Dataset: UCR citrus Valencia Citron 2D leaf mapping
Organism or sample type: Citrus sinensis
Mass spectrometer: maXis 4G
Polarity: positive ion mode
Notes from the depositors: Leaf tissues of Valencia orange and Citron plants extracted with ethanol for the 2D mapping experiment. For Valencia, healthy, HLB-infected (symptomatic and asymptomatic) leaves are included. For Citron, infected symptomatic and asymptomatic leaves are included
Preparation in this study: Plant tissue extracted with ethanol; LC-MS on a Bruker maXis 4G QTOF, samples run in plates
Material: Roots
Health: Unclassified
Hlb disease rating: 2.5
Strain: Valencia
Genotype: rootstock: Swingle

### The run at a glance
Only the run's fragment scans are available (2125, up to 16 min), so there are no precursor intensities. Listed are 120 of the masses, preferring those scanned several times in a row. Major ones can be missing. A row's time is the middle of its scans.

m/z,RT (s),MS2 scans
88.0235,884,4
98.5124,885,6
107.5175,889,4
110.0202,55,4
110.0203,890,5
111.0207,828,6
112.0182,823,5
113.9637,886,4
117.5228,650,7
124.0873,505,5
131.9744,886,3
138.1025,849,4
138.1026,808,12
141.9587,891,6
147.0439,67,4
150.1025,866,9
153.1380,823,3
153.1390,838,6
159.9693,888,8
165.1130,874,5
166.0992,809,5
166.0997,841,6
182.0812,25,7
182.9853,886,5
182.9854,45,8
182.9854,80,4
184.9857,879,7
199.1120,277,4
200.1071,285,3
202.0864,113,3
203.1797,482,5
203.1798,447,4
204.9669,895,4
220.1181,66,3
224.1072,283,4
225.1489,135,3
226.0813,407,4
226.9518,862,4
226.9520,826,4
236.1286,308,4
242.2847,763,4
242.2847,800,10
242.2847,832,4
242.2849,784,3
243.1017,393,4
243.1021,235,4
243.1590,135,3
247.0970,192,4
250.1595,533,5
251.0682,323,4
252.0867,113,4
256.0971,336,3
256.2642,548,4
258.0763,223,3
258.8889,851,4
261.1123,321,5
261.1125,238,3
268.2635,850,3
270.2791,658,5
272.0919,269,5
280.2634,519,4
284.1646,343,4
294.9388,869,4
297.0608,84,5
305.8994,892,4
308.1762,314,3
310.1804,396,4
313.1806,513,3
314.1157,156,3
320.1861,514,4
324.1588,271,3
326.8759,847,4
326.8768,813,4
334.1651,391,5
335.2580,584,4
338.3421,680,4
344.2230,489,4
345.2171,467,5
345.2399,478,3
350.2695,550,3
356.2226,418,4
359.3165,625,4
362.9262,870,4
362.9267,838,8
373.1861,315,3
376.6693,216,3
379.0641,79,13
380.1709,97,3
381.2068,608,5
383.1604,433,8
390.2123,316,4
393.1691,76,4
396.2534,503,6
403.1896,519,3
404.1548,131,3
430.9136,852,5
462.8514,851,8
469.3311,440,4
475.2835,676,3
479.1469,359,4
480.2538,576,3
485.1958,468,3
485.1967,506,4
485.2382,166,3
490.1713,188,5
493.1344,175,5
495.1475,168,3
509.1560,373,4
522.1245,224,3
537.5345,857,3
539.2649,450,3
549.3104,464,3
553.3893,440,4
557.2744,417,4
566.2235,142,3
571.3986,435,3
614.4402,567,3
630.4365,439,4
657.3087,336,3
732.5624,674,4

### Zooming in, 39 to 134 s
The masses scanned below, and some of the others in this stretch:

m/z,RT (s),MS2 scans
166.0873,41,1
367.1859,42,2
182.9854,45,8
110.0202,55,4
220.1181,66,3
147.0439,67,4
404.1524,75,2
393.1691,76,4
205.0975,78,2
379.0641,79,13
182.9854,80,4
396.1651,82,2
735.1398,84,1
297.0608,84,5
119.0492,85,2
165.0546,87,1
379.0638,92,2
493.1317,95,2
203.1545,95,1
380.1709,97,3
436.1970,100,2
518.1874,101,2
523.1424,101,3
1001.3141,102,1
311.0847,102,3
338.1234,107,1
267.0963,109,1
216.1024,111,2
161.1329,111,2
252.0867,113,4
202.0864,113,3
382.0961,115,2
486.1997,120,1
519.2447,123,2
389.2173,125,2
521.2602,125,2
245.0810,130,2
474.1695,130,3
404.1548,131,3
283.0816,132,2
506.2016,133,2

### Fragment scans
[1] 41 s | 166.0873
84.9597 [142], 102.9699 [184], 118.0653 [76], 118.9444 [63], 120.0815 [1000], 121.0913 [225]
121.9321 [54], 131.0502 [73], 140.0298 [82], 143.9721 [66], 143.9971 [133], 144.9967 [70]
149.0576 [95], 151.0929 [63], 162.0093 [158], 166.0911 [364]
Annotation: C9H12NO2+; most likely C9H11NO2 as [M+H]+. No structure assigned. (p = 0.93).
Peaks: 131.0502 C9H7O+ loss of H2O + NH3; 120.0815 C8H10N+ loss of CH2O2; 118.0653 C8H8N+ loss of CH4O2

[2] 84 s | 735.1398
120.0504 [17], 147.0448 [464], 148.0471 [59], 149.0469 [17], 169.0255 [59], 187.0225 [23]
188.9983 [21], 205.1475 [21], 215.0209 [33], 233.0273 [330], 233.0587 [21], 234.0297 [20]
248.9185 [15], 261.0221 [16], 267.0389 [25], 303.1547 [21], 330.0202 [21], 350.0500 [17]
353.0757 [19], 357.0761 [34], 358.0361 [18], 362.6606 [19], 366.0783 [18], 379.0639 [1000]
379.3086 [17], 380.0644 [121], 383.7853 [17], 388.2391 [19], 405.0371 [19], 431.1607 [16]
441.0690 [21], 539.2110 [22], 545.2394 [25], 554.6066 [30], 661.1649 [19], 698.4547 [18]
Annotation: The ion is C30H32NaO20+. (p = 0.98).
Peaks: 233.0273 C6H10NaO8+; 169.0255 C9H6NaO2+; 147.0448 C9H7O2+

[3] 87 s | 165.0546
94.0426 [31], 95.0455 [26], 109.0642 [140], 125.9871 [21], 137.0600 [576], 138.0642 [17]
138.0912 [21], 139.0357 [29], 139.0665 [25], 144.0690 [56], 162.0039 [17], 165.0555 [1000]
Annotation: The ion is C9H9O3+. (p = 1.00).
Peaks: 165.0555 C9H9O3+ precursor; 137.0600 C8H9O2+ loss of CO; 109.0642 C7H9O+ loss of C2O2

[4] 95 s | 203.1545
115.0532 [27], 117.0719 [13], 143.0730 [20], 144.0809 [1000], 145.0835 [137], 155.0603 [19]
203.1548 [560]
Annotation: The ion is C13H19N2+. (p = 1.00).
Peaks: 203.1548 C13H19N2+ precursor; 144.0809 C10H10N+ loss of C3H9N

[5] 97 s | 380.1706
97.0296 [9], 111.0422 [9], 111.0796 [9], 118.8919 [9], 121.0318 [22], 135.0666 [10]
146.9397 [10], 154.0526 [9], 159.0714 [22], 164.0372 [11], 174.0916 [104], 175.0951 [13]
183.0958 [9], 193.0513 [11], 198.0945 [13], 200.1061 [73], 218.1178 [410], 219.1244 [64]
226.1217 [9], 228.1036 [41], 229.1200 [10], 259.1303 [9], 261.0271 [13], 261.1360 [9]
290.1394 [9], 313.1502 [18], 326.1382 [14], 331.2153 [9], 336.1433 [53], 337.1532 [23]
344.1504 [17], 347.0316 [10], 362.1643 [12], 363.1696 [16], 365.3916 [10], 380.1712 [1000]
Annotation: C19H26NO7+; most likely C19H25NO7 as [M+H]+. No structure assigned. (p = 0.93).
Peaks: 380.1712 C19H26NO7+ precursor; 344.1504 C19H22NO5+ loss of 2 H2O; 336.1433 C17H22NO6+ loss of C2H4O; 228.1036 C14H14NO2+ loss of C5H12O5; 219.1244 C10H19O5+ loss of C9H7NO2; 218.1178 C13H16NO2+ loss of C6H10O5; 200.1061 C13H14NO+ loss of C6H12O6; 174.0916 C11H12NO+

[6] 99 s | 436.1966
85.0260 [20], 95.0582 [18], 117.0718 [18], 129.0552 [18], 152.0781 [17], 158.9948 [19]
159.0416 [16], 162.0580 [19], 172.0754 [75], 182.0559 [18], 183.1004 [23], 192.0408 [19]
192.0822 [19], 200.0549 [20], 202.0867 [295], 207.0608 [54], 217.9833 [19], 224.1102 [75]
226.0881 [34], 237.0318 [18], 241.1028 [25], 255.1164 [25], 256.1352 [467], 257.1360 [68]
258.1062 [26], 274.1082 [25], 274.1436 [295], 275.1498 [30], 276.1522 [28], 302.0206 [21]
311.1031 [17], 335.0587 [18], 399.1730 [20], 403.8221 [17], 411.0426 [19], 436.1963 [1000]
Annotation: C22H30NO8+; most likely C22H29NO8 as [M+H]+. No structure assigned. (p = 0.92). Likely class: Quinolines and derivatives.
Peaks: 436.1963 C22H30NO8+ precursor; 274.1436 C16H20NO3+ loss of C6H10O5; 274.1082 C15H16NO4+ loss of C7H14O4; 256.1352 C16H18NO2+ loss of C6H12O6; 255.1164 C20H15+; 241.1028 C19H13+; 226.0881 C14H12NO2+; 202.0867 C12H12NO2+; 200.0549 C8H10NO5+; 192.0822 C14H10N+; 183.1004 C10H15O3+; 172.0754 C11H10NO+

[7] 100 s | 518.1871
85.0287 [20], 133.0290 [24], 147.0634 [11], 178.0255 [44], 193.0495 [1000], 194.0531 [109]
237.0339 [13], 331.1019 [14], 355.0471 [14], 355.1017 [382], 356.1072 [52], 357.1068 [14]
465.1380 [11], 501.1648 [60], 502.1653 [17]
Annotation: C22H32NO13+; most likely C22H28O13 as [M+NH4]+. No structure assigned. (p = 1.00).
Peaks: 501.1648 C22H29O13+ loss of NH3; 355.1017 C16H19O9+ loss of C6H13NO4; 193.0495 C10H9O4+
Chance of each structure for C22H28O13 [M+NH4]+: COc1cc2ccc(=O)oc2cc1OC1OC(COC2OC(C)C(O)C(O)C2O)C(O)C(O)C1O, p=0.19; COc1cc2oc(=O)ccc2cc1OC1OC(COC2OC(C)C(O)C(O)C2O)C(O)C(O)C1O (in silico), p=0.03; something else, p=0.78

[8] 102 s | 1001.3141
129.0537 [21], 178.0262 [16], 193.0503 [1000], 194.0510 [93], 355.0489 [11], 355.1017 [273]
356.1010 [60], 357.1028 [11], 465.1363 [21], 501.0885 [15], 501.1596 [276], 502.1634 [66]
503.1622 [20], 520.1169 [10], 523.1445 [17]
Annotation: Comes out with scan 7, and together they fit one molecule, C22H28O13, as [M+NH4]+ there and [2M+H]+ here. So this ion is probably C44H57O26+.
Peaks: 355.1017 C16H19O9+; 193.0503 C10H9O4+

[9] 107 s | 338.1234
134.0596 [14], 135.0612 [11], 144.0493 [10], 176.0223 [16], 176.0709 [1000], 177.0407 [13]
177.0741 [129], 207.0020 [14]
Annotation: C16H20NO7+; most likely C16H19NO7 as [M+H]+. No structure assigned. (p = 0.98).
Peaks: 176.0709 C10H10NO2+ loss of C6H10O5
Chance of each structure for C16H19NO7 [M+H]+: Cn1c(=O)cc(OC2OC(CO)C(O)C(O)C2O)c2ccccc21 (in silico), p=0.14; something else, p=0.86

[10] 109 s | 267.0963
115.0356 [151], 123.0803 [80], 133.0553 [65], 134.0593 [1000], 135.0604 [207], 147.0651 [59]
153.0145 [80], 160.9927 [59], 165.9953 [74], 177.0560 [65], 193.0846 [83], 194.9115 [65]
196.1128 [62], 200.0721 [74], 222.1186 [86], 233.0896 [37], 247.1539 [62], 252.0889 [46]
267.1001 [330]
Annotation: Tentative composition C12H15N2O5+. A better scan would help confirm this. (p = 0.73).
Peaks: 267.1001 C12H15N2O5+ precursor; 193.0846 C11H13O3+ loss of CH2N2O2; 177.0560 C10H9O3+ loss of C2H6N2O2; 147.0651 C6H11O4+ loss of C6H4N2O; 134.0593 C8H8NO+ loss of C4H7NO4; 123.0803 C8H11O+ loss of C4H4N2O4

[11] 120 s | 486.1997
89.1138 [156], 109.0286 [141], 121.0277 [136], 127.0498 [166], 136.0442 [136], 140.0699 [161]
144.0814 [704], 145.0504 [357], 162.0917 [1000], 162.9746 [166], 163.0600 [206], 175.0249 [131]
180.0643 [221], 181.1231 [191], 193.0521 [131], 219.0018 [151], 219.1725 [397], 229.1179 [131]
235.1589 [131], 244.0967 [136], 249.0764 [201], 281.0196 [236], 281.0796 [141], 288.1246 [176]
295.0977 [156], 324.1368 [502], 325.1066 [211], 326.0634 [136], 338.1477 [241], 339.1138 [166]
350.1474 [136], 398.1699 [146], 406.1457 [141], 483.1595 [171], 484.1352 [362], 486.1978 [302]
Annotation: Mass differences fit C12H20O10 to 162.0917. Small ions: 144.0814 C10H10N+. No confident formula. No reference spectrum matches.

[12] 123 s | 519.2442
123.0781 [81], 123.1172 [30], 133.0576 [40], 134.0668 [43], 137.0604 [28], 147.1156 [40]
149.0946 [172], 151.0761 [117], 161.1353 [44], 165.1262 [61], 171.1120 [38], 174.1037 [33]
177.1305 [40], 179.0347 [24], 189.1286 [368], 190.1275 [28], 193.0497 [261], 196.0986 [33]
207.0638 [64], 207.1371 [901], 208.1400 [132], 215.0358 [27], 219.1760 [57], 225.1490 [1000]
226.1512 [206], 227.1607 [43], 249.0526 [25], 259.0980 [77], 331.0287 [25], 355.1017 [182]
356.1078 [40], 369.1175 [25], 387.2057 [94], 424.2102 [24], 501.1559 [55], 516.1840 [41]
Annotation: C24H39O12+; most likely C24H38O12 as [M+H]+. No structure assigned. (p = 0.90).
Peaks: 259.0980 C15H15O4+; 225.1490 C13H21O3+; 219.1760 C15H23O+; 207.1371 C13H19O2+; 207.0638 C11H11O4+; 193.0497 C10H9O4+; 189.1286 C13H17O+; 165.1262 C11H17O+; 151.0761 C9H11O2+

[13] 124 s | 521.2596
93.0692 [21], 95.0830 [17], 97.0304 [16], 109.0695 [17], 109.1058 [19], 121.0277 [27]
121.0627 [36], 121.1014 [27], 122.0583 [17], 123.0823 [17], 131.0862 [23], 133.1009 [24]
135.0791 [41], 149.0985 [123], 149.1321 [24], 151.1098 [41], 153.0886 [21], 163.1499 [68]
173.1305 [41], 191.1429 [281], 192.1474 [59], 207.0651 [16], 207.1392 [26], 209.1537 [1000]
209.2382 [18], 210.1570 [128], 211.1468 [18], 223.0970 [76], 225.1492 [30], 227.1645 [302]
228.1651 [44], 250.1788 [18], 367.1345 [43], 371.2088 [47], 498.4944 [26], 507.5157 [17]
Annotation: C24H41O12+; most likely C24H40O12 as [M+H]+. No structure assigned. (p = 0.95).
Peaks: 371.2088 C19H31O7+ loss of C5H10O5; 227.1645 C13H23O3+; 223.0970 C12H15O4+; 209.1537 C13H21O2+; 191.1429 C13H19O+

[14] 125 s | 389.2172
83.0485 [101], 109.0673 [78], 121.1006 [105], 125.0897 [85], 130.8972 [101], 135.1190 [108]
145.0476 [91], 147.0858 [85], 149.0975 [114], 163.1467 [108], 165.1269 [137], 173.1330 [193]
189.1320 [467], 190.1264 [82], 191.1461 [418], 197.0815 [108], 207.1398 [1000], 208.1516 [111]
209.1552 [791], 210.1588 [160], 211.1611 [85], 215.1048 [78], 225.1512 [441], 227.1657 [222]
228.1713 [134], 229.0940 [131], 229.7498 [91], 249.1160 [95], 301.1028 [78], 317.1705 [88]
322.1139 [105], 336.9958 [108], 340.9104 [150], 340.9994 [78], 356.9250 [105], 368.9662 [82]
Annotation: The ion is C19H33O8+. (p = 0.93).
Peaks: 229.0940 C7H17O8+ loss of C12H16; 227.1657 C13H23O3+ loss of C6H10O5; 209.1552 C13H21O2+ loss of C6H12O6; 207.1398 C13H19O2+ loss of C6H14O6; 197.0815 C10H13O4+ loss of C9H20O4; 173.1330 C13H17+; 165.1269 C11H17O+; 149.0975 C10H13O+; 121.1006 C9H13+; 83.0485 C5H7O+
Chance of each structure for C19H32O8 [M+H]+: Phlomuroside, CC(C=CC12OC1(C)CC(O)CC2(C)C)OC1OC(CO)C(O)C(O)C1O, p=0.08; 5a,6a-Epoxy-7E-megastigmene-3a,9e-diol 3-glucoside, CC(O)C=CC12OC1(C)CC(OC1OC(CO)C(O)C(O)C1O)CC2(C)C, p=0.04; something else, p=0.88

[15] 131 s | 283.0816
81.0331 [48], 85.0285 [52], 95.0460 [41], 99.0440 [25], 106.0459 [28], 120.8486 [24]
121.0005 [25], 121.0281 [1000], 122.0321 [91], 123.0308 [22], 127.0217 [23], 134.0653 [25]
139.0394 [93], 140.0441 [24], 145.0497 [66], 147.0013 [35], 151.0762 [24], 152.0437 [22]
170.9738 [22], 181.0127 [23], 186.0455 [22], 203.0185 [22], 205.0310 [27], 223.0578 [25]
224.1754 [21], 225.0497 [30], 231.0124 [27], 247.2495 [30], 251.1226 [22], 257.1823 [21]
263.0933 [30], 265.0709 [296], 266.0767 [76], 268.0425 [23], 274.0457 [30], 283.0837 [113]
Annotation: The ion is C13H15O7+. (p = 1.00).
Peaks: 283.0837 C13H15O7+ precursor; 265.0709 C13H13O6+ loss of H2O; 145.0497 C6H9O4+ loss of C7H6O3; 139.0394 C7H7O3+ loss of C6H8O4; 121.0281 C7H5O2+ loss of C6H10O5; 85.0285 C4H5O2+ loss of C9H10O5; 81.0331 C5H5O+

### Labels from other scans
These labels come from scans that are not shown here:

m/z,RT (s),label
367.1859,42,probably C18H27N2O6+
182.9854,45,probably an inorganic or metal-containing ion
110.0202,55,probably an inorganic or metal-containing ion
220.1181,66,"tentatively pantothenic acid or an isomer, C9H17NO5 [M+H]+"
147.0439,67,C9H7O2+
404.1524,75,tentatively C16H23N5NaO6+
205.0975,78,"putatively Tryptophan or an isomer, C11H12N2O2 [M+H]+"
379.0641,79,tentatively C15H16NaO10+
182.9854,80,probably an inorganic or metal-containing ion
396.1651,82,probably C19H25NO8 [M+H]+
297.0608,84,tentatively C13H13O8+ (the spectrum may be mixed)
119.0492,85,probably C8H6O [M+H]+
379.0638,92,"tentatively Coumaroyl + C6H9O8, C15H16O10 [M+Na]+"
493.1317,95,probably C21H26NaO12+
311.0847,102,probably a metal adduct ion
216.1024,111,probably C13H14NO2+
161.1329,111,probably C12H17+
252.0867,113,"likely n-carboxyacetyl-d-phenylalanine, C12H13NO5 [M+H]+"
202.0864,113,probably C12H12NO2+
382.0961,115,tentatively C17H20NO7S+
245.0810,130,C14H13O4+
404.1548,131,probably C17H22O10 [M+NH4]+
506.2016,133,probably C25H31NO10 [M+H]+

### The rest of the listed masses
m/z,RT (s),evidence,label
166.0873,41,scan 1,probably C9H11NO2 [M+H]+
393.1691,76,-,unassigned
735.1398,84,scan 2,C30H32NaO20+
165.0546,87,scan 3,C9H9O3+
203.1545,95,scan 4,C13H19N2+
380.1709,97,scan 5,probably C19H25NO7 [M+H]+
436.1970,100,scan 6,probably C22H29NO8 [M+H]+
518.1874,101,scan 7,probably C22H28O13 [M+NH4]+
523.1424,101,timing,probably [M+Na]+ of the molecule that gives 518.1874 (C22H28O13)
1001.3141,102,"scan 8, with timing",probably [2M+H]+ of the molecule that gives 518.1874 (C22H28O13)
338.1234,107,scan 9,probably C16H19NO7 [M+H]+
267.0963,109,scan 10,tentatively C12H15N2O5+
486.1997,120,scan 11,unassigned
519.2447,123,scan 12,probably C24H38O12 [M+H]+
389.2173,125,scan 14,C19H33O8+
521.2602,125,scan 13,probably C24H40O12 [M+H]+
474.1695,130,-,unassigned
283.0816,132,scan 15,C13H15O7+

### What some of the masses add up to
- At 101 s, 3 masses probably come from one molecule, C22H28O13: 518.1874 [M+NH4]+, 523.1424 [M+Na]+ and 1001.3141 [2M+H]+.